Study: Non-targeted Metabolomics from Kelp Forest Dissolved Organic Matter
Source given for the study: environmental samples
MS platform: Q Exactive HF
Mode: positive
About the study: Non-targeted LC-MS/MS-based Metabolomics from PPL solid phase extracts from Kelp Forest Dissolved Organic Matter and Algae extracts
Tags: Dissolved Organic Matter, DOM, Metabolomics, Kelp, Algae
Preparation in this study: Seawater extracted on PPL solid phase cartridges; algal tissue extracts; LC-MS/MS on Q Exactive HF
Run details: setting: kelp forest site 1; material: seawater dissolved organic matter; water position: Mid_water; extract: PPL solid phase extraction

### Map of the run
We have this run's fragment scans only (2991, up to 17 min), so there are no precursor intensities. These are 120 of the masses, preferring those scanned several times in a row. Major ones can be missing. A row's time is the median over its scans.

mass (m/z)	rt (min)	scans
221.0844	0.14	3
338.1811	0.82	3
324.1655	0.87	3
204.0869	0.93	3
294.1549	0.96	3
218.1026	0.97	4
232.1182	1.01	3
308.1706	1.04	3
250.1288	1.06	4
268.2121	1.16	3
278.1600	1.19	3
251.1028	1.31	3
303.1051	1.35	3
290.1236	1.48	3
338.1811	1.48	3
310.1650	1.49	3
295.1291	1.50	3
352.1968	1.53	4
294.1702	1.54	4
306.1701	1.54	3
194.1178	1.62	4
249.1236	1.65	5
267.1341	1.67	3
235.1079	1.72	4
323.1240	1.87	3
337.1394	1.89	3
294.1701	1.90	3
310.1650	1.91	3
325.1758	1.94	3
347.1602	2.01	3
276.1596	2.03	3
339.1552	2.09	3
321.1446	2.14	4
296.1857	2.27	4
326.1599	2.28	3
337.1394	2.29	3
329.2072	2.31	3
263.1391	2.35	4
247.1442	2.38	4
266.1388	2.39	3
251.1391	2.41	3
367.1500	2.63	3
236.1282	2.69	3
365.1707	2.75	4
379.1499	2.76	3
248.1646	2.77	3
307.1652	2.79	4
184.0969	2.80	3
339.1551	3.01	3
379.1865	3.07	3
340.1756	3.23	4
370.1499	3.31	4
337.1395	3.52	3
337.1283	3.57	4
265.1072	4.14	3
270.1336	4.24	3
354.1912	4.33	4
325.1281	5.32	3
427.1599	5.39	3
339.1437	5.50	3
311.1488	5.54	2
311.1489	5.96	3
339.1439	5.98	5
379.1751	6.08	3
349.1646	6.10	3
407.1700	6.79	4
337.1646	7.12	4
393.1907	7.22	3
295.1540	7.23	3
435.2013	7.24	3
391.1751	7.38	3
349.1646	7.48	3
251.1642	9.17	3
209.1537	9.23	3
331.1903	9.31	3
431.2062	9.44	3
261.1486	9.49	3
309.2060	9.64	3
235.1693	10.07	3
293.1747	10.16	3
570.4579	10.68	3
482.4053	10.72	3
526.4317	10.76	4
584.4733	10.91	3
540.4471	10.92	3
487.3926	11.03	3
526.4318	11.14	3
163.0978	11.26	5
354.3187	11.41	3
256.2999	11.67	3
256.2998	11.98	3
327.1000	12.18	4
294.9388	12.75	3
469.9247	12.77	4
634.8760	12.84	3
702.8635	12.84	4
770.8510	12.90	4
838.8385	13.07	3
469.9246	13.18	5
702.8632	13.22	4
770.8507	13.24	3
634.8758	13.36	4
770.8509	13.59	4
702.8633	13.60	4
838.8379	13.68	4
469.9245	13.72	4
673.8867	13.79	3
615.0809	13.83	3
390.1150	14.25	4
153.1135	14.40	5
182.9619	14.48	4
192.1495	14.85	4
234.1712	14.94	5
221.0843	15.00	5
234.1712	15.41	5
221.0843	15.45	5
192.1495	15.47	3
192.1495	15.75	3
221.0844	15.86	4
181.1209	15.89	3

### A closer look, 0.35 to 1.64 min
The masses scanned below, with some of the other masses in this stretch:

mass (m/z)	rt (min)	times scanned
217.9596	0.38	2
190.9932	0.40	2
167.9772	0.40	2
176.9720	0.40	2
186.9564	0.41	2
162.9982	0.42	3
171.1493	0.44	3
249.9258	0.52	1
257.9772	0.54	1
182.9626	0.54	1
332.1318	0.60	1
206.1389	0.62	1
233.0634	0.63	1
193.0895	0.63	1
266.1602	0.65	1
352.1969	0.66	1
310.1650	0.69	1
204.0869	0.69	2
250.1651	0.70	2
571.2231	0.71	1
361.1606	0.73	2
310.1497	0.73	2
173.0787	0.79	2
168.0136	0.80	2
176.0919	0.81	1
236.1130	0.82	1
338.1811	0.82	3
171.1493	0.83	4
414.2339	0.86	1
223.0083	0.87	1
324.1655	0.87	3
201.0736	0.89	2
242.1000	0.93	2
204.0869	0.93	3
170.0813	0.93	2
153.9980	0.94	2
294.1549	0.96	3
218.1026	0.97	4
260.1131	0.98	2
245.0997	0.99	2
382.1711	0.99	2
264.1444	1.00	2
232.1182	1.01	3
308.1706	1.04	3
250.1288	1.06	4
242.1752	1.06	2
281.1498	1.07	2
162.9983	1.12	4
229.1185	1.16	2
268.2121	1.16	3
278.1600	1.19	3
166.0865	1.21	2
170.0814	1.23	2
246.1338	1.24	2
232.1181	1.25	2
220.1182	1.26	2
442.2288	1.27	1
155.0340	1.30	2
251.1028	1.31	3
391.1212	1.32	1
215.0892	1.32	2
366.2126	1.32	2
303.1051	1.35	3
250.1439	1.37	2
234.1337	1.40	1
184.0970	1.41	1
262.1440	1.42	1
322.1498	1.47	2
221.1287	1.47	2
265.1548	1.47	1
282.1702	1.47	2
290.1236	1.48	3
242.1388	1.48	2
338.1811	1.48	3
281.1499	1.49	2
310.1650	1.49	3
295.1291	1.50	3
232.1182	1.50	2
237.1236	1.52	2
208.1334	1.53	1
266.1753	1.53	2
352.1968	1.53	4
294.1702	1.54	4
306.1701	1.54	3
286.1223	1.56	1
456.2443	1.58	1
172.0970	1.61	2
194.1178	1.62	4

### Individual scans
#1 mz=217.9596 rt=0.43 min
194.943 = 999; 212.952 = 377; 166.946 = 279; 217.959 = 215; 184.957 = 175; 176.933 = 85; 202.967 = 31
Likely inorganic or metal-containing ion. Estimated probability 0.80.

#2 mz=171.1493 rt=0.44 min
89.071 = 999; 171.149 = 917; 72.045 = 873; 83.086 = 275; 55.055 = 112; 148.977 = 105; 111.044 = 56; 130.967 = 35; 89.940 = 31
Ion C9H19N2O+, likely [M+H]+ of C9H18N2O; structure open. Estimated probability 0.89.
Chance of each structure for C9H18N2O [M+H]+: 3-Cyclohexyl-1,1-dimethylurea, CN(C)C(=O)NC1CCCCC1 (0.14) | not listed (0.86)
Fragment ions: m/z 55.055 C4H7+ | m/z 72.045 C3H6NO+ (loss of C6H13N) | m/z 83.086 C6H11+ (loss of C3H8N2O) | m/z 89.071 C3H9N2O+ (loss of C6H10) | m/z 171.149 precursor

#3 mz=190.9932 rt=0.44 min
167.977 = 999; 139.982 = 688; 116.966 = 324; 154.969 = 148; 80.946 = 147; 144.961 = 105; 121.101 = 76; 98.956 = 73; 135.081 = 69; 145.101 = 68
Likely inorganic or metal-containing ion. Estimated probability 0.80.

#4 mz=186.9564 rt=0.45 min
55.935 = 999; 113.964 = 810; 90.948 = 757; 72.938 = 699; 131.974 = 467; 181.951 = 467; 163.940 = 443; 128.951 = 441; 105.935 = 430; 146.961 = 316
Likely inorganic or metal-containing ion. Estimated probability 0.80.

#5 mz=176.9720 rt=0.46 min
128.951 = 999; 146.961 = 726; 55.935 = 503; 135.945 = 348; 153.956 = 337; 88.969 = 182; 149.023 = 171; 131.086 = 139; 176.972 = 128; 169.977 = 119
Likely inorganic or metal-containing ion. Estimated probability 0.80.

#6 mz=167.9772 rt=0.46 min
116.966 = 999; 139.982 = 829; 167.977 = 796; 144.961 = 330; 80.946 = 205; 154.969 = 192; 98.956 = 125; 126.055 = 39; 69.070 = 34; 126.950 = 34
Likely inorganic or metal-containing ion. Estimated probability 0.80.

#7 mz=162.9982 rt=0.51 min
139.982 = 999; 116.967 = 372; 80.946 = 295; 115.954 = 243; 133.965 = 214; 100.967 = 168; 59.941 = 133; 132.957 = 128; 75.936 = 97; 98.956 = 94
Likely inorganic or metal-containing ion. Estimated probability 0.65.

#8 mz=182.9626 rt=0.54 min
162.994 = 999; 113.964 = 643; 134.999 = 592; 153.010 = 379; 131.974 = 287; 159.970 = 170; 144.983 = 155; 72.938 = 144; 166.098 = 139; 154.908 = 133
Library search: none. No confident formula.

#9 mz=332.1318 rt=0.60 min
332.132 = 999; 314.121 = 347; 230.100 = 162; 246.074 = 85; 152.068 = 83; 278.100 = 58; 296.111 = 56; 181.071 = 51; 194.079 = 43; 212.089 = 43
Tentative composition C12H23NNaO8+. Estimated probability 0.68.
Fragment ions: m/z 152.068 C6H11NNaO2+ | m/z 181.071 C6H13O6+ | m/z 194.079 C8H13NNaO3+ | m/z 212.089 C8H15NNaO4+ | m/z 230.100 C8H17NNaO5+ | m/z 314.121 C12H21NNaO7+ (loss of H2O) | m/z 332.132 precursor

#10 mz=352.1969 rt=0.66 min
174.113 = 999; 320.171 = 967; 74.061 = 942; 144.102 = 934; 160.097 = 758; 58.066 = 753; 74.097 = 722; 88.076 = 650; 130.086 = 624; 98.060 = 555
Tentative composition C15H30NO8+. Estimated probability 0.57.
Chance of each structure for C15H29NO8 [M+H]+: COC1COC(OC2C(C)OC(O)C(O)C2N(C)C)C(OC)C1O (0.20) | not listed (0.80)
Fragment ions: m/z 58.066 C3H8N+ | m/z 74.061 C3H8NO+ | m/z 74.097 C4H12N+ | m/z 88.076 C4H10NO+ | m/z 98.060 C5H8NO+ | m/z 130.086 C6H12NO2+ | m/z 144.102 C7H14NO2+ | m/z 160.097 C7H14NO3+ | m/z 174.113 C8H16NO3+ | m/z 320.171 C14H26NO7+ (loss of CH4O)

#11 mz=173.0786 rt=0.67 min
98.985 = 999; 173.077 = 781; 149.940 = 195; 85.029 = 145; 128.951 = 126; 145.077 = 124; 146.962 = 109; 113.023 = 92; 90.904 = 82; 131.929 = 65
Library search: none. No confident formula. By mass alone: 113.023 C5H5O3+.

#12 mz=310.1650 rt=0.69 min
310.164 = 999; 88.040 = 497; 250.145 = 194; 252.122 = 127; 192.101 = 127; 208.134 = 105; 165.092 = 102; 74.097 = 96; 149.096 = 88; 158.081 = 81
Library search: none. Formula candidates: C16H24NO5+ 0.69. Assuming C16H24NO5+: fragment formulas: 250.145 C14H20NO3+, 208.134 C12H18NO2+, 165.092 C10H13O2+, 158.081 C7H12NO3+, 149.096 C10H13O+, 88.040 C3H6NO2+, 74.097 C4H12N+. Losses from the precursor: C2H4O2 to 250.145.

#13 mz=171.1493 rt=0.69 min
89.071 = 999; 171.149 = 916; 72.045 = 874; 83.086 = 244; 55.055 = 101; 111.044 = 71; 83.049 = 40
Ion C9H19N2O+, likely [M+H]+ of C9H18N2O; structure open. Estimated probability 0.89.
Chance of each structure for C9H18N2O [M+H]+: 3-Cyclohexyl-1,1-dimethylurea, CN(C)C(=O)NC1CCCCC1 (0.14) | not listed (0.86)
Fragment ions: m/z 55.055 C4H7+ | m/z 72.045 C3H6NO+ (loss of C6H13N) | m/z 83.086 C6H11+ (loss of C3H8N2O) | m/z 89.071 C3H9N2O+ (loss of C6H10) | m/z 171.149 precursor

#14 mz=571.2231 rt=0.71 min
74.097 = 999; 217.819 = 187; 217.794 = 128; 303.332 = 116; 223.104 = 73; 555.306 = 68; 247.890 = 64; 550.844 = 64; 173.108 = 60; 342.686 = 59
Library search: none. Formula candidates: C36H31N2O5+ 0.13. By mass alone: 173.108 C11H13N2+, 74.097 C4H12N+.

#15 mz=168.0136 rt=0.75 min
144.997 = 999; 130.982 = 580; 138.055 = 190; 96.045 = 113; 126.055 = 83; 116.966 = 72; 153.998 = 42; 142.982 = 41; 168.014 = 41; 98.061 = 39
Likely inorganic or metal-containing ion. A better scan would help confirm this. Estimated probability 0.78.

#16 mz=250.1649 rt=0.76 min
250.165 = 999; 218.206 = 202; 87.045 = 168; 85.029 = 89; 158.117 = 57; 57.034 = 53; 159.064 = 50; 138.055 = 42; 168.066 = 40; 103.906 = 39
Composition C11H24NO5+; not identified further. A better scan would help confirm this.

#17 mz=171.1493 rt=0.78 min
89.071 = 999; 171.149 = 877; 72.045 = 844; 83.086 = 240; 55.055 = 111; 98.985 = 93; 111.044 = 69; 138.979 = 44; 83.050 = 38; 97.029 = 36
Ion C9H19N2O+, likely [M+H]+ of C9H18N2O; structure open. Estimated probability 0.89.
Chance of each structure for C9H18N2O [M+H]+: 3-Cyclohexyl-1,1-dimethylurea, CN(C)C(=O)NC1CCCCC1 (0.14) | not listed (0.86)
Fragment ions: m/z 55.055 C4H7+ | m/z 72.045 C3H6NO+ (loss of C6H13N) | m/z 83.086 C6H11+ (loss of C3H8N2O) | m/z 89.071 C3H9N2O+ (loss of C6H10) | m/z 171.149 precursor

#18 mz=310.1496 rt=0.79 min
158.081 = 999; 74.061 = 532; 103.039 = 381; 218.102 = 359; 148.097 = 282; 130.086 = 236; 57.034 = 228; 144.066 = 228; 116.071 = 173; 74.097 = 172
Ion C12H24NO8+, likely [M+H]+ of C12H23NO8; structure open. Estimated probability 0.88.
Chance of each structure for C12H23NO8 [M+H]+: COC1OC(CC2(CO)NCC(O)C2O)C(O)C(O)C1O (0.07) | COC1OC(CN2CC(O)C(O)C2CO)C(O)C(O)C1O (0.05) | not listed (0.88)
Fragment ions: m/z 57.034 C3H5O+ | m/z 74.061 C3H8NO+ | m/z 74.097 C4H12N+ | m/z 103.039 C4H7O3+ | m/z 116.071 C5H10NO2+ | m/z 130.086 C6H12NO2+ | m/z 144.066 C6H10NO3+ | m/z 148.097 C6H14NO3+ | m/z 158.081 C7H12NO3+ | m/z 218.102 C9H16NO5+ (loss of C3H8O3)

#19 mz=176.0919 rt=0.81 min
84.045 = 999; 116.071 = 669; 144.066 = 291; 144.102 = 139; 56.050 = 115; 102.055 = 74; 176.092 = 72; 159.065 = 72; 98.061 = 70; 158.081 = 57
[M+H]+ of C7H13NO4; best candidate, uncertain: dimethyl 2-aminopentanedioate, COC(=O)CCC(N)C(=O)OC. Estimated probability 0.69. Class: Carboxylic acids and derivatives.
Chance of each structure for C7H13NO4 [M+H]+: dimethyl 2-aminopentanedioate, COC(=O)CCC(N)C(=O)OC (0.69) | not listed (0.31)
Fragment ions: m/z 56.050 C3H6N+ | m/z 84.045 C4H6NO+ (loss of C3H8O3) | m/z 98.061 C5H8NO+ (loss of C2H6O3) | m/z 102.055 C4H8NO2+ (loss of C3H6O2) | m/z 116.071 C5H10NO2+ (loss of C2H4O2) | m/z 144.066 C6H10NO3+ (loss of CH4O) | m/z 158.081 C7H12NO3+ (loss of H2O) | m/z 159.065 C7H11O4+ (loss of NH3) | m/z 176.092 precursor

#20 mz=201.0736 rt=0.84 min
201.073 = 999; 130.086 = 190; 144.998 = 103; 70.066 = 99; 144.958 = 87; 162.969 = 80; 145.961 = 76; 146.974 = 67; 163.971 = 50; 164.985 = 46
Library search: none. No confident formula. By mass alone: 70.066 C4H8N+.

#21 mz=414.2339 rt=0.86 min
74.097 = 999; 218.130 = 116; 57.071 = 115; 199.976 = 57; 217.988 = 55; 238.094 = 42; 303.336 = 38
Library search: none. Formula candidates: C17H36NO10+ 0.33. By mass alone: 74.097 C4H12N+, 57.071 C4H9+.

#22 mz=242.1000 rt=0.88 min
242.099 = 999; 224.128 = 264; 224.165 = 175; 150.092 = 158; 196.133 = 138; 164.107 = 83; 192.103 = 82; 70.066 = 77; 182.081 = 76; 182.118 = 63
Composition C9H17NNaO5+; not identified further. Another ion of the same compound would help confirm this.

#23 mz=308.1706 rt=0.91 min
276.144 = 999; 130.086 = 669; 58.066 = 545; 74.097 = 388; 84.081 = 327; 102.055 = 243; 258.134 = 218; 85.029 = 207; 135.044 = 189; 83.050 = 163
Tentative composition C13H26NO7+. Estimated probability 0.82.
Fragment ions: m/z 58.066 C3H8N+ | m/z 74.097 C4H12N+ | m/z 83.050 C5H7O+ | m/z 84.081 C5H10N+ | m/z 85.029 C4H5O2+ | m/z 102.055 C4H8NO2+ | m/z 130.086 C6H12NO2+ | m/z 135.044 C8H7O2+ | m/z 258.134 C12H20NO5+ | m/z 276.144 C12H22NO6+ (loss of CH4O)

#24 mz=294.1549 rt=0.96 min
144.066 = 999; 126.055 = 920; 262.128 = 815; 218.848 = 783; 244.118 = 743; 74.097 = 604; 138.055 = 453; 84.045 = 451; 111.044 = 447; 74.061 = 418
Ion C12H24NO7+, likely [M+H]+ of C12H23NO7; structure open. Estimated probability 0.74. Class: Organooxygen compounds.
Chance of each structure for C12H23NO7 [M+H]+: CC(=O)NC1C(OCCCCO)OC(CO)C(O)C1O (0.13) | COC1OC(C)C(NC(=O)C(O)CCO)C(O)C1OC (0.13) | CCOCCOC1OC(CO)C(O)C(O)C1NC(C)=O (0.10) | COCCCOC1OC(CO)C(O)C(O)C1NC(C)=O (0.06) | not listed (0.58)
Fragment ions: m/z 74.061 C3H8NO+ | m/z 74.097 C4H12N+ | m/z 84.045 C4H6NO+ | m/z 111.044 C6H7O2+ | m/z 126.055 C6H8NO2+ | m/z 138.055 C7H8NO2+ | m/z 144.066 C6H10NO3+ | m/z 244.118 C11H18NO5+

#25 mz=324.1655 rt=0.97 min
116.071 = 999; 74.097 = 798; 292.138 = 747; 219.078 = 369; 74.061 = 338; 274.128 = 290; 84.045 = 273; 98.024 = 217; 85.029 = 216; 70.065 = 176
Ion C13H26NO8+, likely [M+H]+ of C13H25NO8; structure open. Estimated probability 0.76.
Fragment ions: m/z 70.065 C4H8N+ | m/z 74.061 C3H8NO+ | m/z 74.097 C4H12N+ | m/z 84.045 C4H6NO+ | m/z 85.029 C4H5O2+ | m/z 98.024 C4H4NO2+ | m/z 116.071 C5H10NO2+

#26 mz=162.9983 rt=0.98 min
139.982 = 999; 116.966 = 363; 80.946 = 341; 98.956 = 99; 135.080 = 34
Likely inorganic or metal-containing ion. Estimated probability 0.80.

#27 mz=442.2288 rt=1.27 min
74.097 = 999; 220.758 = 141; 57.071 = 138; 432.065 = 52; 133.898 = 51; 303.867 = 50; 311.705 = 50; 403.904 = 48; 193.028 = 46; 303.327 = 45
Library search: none. Formula candidates: C18H36NO11+ 0.09. By mass alone: 74.097 C4H12N+.

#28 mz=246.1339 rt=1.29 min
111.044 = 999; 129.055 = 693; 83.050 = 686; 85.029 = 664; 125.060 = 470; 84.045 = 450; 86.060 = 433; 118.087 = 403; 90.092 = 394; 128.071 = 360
Composition C11H20NO5+; not identified further. Estimated probability 0.97.
Fragment ions: m/z 83.050 C5H7O+ | m/z 84.045 C4H6NO+ | m/z 85.029 C4H5O2+ | m/z 86.060 C4H8NO+ | m/z 90.092 C4H12NO+ | m/z 111.044 C6H7O2+ | m/z 118.087 C5H12NO2+ | m/z 125.060 C7H9O2+ | m/z 128.071 C6H10NO2+ | m/z 129.055 C6H9O3+

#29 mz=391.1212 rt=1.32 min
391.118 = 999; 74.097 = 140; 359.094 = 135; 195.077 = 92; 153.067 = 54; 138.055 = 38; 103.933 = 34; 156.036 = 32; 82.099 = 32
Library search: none. No confident formula. By mass alone: 138.055 C7H8NO2+, 74.097 C4H12N+.

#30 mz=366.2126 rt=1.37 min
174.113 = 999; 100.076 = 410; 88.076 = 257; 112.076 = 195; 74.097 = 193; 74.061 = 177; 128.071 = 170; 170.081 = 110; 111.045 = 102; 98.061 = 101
Ion C16H32NO8+, likely [M+H]+ of C16H31NO8; structure open. Estimated probability 0.96.
Fragment ions: m/z 74.061 C3H8NO+ | m/z 74.097 C4H12N+ | m/z 88.076 C4H10NO+ | m/z 98.061 C5H8NO+ | m/z 100.076 C5H10NO+ | m/z 111.045 C6H7O2+ | m/z 112.076 C6H10NO+ | m/z 128.071 C6H10NO2+ | m/z 170.081 C8H12NO3+ | m/z 174.113 C8H16NO3+

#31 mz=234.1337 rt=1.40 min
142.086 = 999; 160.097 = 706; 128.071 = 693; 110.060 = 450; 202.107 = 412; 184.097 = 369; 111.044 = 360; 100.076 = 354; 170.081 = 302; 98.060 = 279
[M+H]+ of C10H19NO5; a weak lead is N-(4-hydroxy-5,6-dimethoxy-2-methyloxan-3-yl)acetamide, COC1OC(C)C(NC(C)=O)C(O)C1OC or something close to it. Estimated probability 0.50. Class: Organooxygen compounds.
Fragment ions: m/z 98.060 C5H8NO+ | m/z 100.076 C5H10NO+ | m/z 110.060 C6H8NO+ | m/z 111.044 C6H7O2+ | m/z 128.071 C6H10NO2+ | m/z 142.086 C7H12NO2+ (loss of C3H8O3) | m/z 160.097 C7H14NO3+ (loss of C3H6O2) | m/z 170.081 C8H12NO3+ | m/z 184.097 C9H14NO3+ | m/z 202.107 C9H16NO4+ (loss of CH4O)

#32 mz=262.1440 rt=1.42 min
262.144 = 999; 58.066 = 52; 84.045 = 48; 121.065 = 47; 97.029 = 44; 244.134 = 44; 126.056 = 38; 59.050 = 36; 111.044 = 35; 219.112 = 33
Composition C15H20NO3+; not identified further. Estimated probability 0.98.
Fragment ions: m/z 58.066 C3H8N+ | m/z 59.050 C3H7O+ | m/z 84.045 C4H6NO+ | m/z 97.029 C5H5O2+ | m/z 111.044 C6H7O2+ | m/z 121.065 C8H9O+ | m/z 126.056 C6H8NO2+ | m/z 244.134 C15H18NO2+ (loss of H2O) | m/z 262.144 precursor

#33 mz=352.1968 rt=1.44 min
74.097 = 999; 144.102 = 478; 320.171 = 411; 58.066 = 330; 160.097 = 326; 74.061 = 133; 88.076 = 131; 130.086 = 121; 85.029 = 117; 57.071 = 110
Ion C15H30NO8+, likely [M+H]+ of C15H29NO8; structure open. Estimated probability 0.95. Class: Organooxygen compounds.
Fragment ions: m/z 57.071 C4H9+ | m/z 58.066 C3H8N+ | m/z 74.061 C3H8NO+ | m/z 74.097 C4H12N+ | m/z 85.029 C4H5O2+ | m/z 88.076 C4H10NO+ | m/z 130.086 C6H12NO2+ | m/z 144.102 C7H14NO2+ | m/z 160.097 C7H14NO3+ | m/z 320.171 C14H26NO7+ (loss of CH4O)

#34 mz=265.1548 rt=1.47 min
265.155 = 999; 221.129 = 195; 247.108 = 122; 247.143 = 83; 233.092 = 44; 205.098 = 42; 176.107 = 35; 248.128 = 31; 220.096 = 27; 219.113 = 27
Composition C14H21N2O3+; not identified further. Estimated probability 0.99.
Fragment ions: m/z 176.107 C11H14NO+ (loss of C3H7NO2) | m/z 205.098 C11H13N2O2+ (loss of C3H8O) | m/z 219.113 C12H15N2O2+ (loss of C2H6O) | m/z 221.129 C12H17N2O2+ (loss of C2H4O) | m/z 248.128 C14H18NO3+ (loss of NH3) | m/z 265.155 precursor

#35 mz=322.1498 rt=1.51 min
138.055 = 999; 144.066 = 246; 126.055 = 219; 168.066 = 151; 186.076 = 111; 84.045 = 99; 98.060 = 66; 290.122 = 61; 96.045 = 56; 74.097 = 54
Ion C13H24NO8+, likely [M+H]+ of C13H23NO8; structure open. Estimated probability 0.98. Class: Organooxygen compounds.
Fragment ions: m/z 74.097 C4H12N+ | m/z 84.045 C4H6NO+ | m/z 96.045 C5H6NO+ | m/z 98.060 C5H8NO+ | m/z 126.055 C6H8NO2+ | m/z 138.055 C7H8NO2+ | m/z 144.066 C6H10NO3+ | m/z 168.066 C8H10NO3+

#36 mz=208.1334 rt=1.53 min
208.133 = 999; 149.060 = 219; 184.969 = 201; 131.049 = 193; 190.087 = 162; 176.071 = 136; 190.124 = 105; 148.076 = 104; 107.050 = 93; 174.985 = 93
Composition C12H18NO2+; not identified further. Estimated probability 1.00.
Fragment ions: m/z 107.050 C7H7O+ | m/z 131.049 C9H7O+ | m/z 148.076 C9H10NO+ (loss of C3H8O) | m/z 149.060 C9H9O2+ (loss of C3H9N) | m/z 190.124 C12H16NO+ (loss of H2O) | m/z 208.133 precursor

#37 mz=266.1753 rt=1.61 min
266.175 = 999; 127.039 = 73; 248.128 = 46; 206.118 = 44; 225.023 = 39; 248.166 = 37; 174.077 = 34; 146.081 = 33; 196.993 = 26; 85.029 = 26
Composition C15H24NO3+; not identified further. Estimated probability 0.98.
Fragment ions: m/z 85.029 C4H5O2+ | m/z 127.039 C6H7O3+ | m/z 146.081 C6H12NO3+ | m/z 206.118 C12H16NO2+ (loss of C3H8O) | m/z 248.166 C15H22NO2+ (loss of H2O) | m/z 266.175 precursor

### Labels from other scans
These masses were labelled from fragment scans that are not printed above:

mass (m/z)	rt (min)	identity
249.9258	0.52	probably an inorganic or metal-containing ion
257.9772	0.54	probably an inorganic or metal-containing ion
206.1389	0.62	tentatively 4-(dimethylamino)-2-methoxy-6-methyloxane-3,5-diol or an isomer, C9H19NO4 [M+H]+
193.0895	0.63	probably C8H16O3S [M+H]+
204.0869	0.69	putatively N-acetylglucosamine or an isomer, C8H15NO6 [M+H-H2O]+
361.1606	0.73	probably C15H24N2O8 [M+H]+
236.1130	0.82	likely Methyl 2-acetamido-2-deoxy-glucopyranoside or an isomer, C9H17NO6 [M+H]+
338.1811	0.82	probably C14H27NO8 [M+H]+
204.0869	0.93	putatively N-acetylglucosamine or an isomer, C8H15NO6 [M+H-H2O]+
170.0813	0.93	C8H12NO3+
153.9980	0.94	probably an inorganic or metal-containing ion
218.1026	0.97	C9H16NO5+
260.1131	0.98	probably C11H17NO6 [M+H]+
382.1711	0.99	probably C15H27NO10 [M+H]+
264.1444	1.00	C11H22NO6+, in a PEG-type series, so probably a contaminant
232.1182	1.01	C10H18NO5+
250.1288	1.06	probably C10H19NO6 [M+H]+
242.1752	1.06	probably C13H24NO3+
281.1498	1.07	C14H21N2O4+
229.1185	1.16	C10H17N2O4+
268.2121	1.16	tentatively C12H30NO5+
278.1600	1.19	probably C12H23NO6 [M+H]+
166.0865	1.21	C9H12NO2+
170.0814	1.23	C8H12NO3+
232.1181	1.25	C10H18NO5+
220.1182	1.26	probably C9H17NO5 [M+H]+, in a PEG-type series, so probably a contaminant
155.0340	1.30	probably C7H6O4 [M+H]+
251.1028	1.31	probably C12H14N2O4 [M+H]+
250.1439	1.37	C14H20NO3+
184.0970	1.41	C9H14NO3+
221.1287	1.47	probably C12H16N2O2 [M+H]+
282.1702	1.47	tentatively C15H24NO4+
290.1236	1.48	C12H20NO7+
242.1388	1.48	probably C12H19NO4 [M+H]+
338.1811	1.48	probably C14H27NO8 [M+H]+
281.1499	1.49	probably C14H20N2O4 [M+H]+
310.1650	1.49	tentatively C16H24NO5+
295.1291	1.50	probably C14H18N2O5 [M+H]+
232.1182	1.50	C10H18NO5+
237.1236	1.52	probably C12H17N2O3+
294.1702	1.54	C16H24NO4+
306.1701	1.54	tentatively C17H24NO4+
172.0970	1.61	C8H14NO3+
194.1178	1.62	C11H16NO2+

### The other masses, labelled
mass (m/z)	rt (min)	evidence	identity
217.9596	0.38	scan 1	probably an inorganic or metal-containing ion
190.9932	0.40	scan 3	probably an inorganic or metal-containing ion
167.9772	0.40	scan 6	probably an inorganic or metal-containing ion
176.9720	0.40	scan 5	probably an inorganic or metal-containing ion
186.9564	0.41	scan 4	probably an inorganic or metal-containing ion
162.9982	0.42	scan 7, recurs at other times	probably an inorganic or metal-containing ion (perhaps background, or a peak's tail)
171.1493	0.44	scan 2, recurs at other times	probably C9H18N2O [M+H]+ (perhaps background, or a peak's tail)
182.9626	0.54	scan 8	no label
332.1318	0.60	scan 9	tentatively C12H23NNaO8+
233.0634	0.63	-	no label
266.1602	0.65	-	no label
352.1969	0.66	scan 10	tentatively C15H30NO8+, in a PEG-type series, so probably a contaminant
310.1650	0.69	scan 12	no label
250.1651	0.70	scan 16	probably C11H24NO5+
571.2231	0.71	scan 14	no label
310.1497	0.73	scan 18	probably C12H23NO8 [M+H]+
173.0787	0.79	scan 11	no label
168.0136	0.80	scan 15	probably an inorganic or metal-containing ion
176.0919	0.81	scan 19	tentatively dimethyl 2-aminopentanedioate, C7H13NO4 [M+H]+, though it lies in a PEG-type series
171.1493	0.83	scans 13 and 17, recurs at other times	probably C9H18N2O [M+H]+ (perhaps background, or a peak's tail)
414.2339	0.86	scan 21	no label
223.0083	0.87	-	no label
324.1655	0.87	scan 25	probably C13H25NO8 [M+H]+
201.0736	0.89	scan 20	no label
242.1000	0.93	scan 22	probably C9H17NNaO5+
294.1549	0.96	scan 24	probably C12H23NO7 [M+H]+
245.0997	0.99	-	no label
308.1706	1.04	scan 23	tentatively C13H26NO7+, in a PEG-type series, so probably a contaminant
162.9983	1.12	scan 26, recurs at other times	probably an inorganic or metal-containing ion (perhaps background, or a peak's tail)
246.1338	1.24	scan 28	C11H20NO5+
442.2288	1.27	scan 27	no label
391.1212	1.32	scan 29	no label
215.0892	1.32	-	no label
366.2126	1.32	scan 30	probably C16H31NO8 [M+H]+
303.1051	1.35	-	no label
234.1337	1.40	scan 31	tentatively N-(4-hydroxy-5,6-dimethoxy-2-methyloxan-3-yl)acetamide or an isomer, C10H19NO5 [M+H]+
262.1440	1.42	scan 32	C15H20NO3+
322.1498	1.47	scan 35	probably C13H23NO8 [M+H]+
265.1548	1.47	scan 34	C14H21N2O3+
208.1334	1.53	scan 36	C12H18NO2+
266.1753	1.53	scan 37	C15H24NO3+
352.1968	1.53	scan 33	probably C15H29NO8 [M+H]+, in a PEG-type series, so probably a contaminant
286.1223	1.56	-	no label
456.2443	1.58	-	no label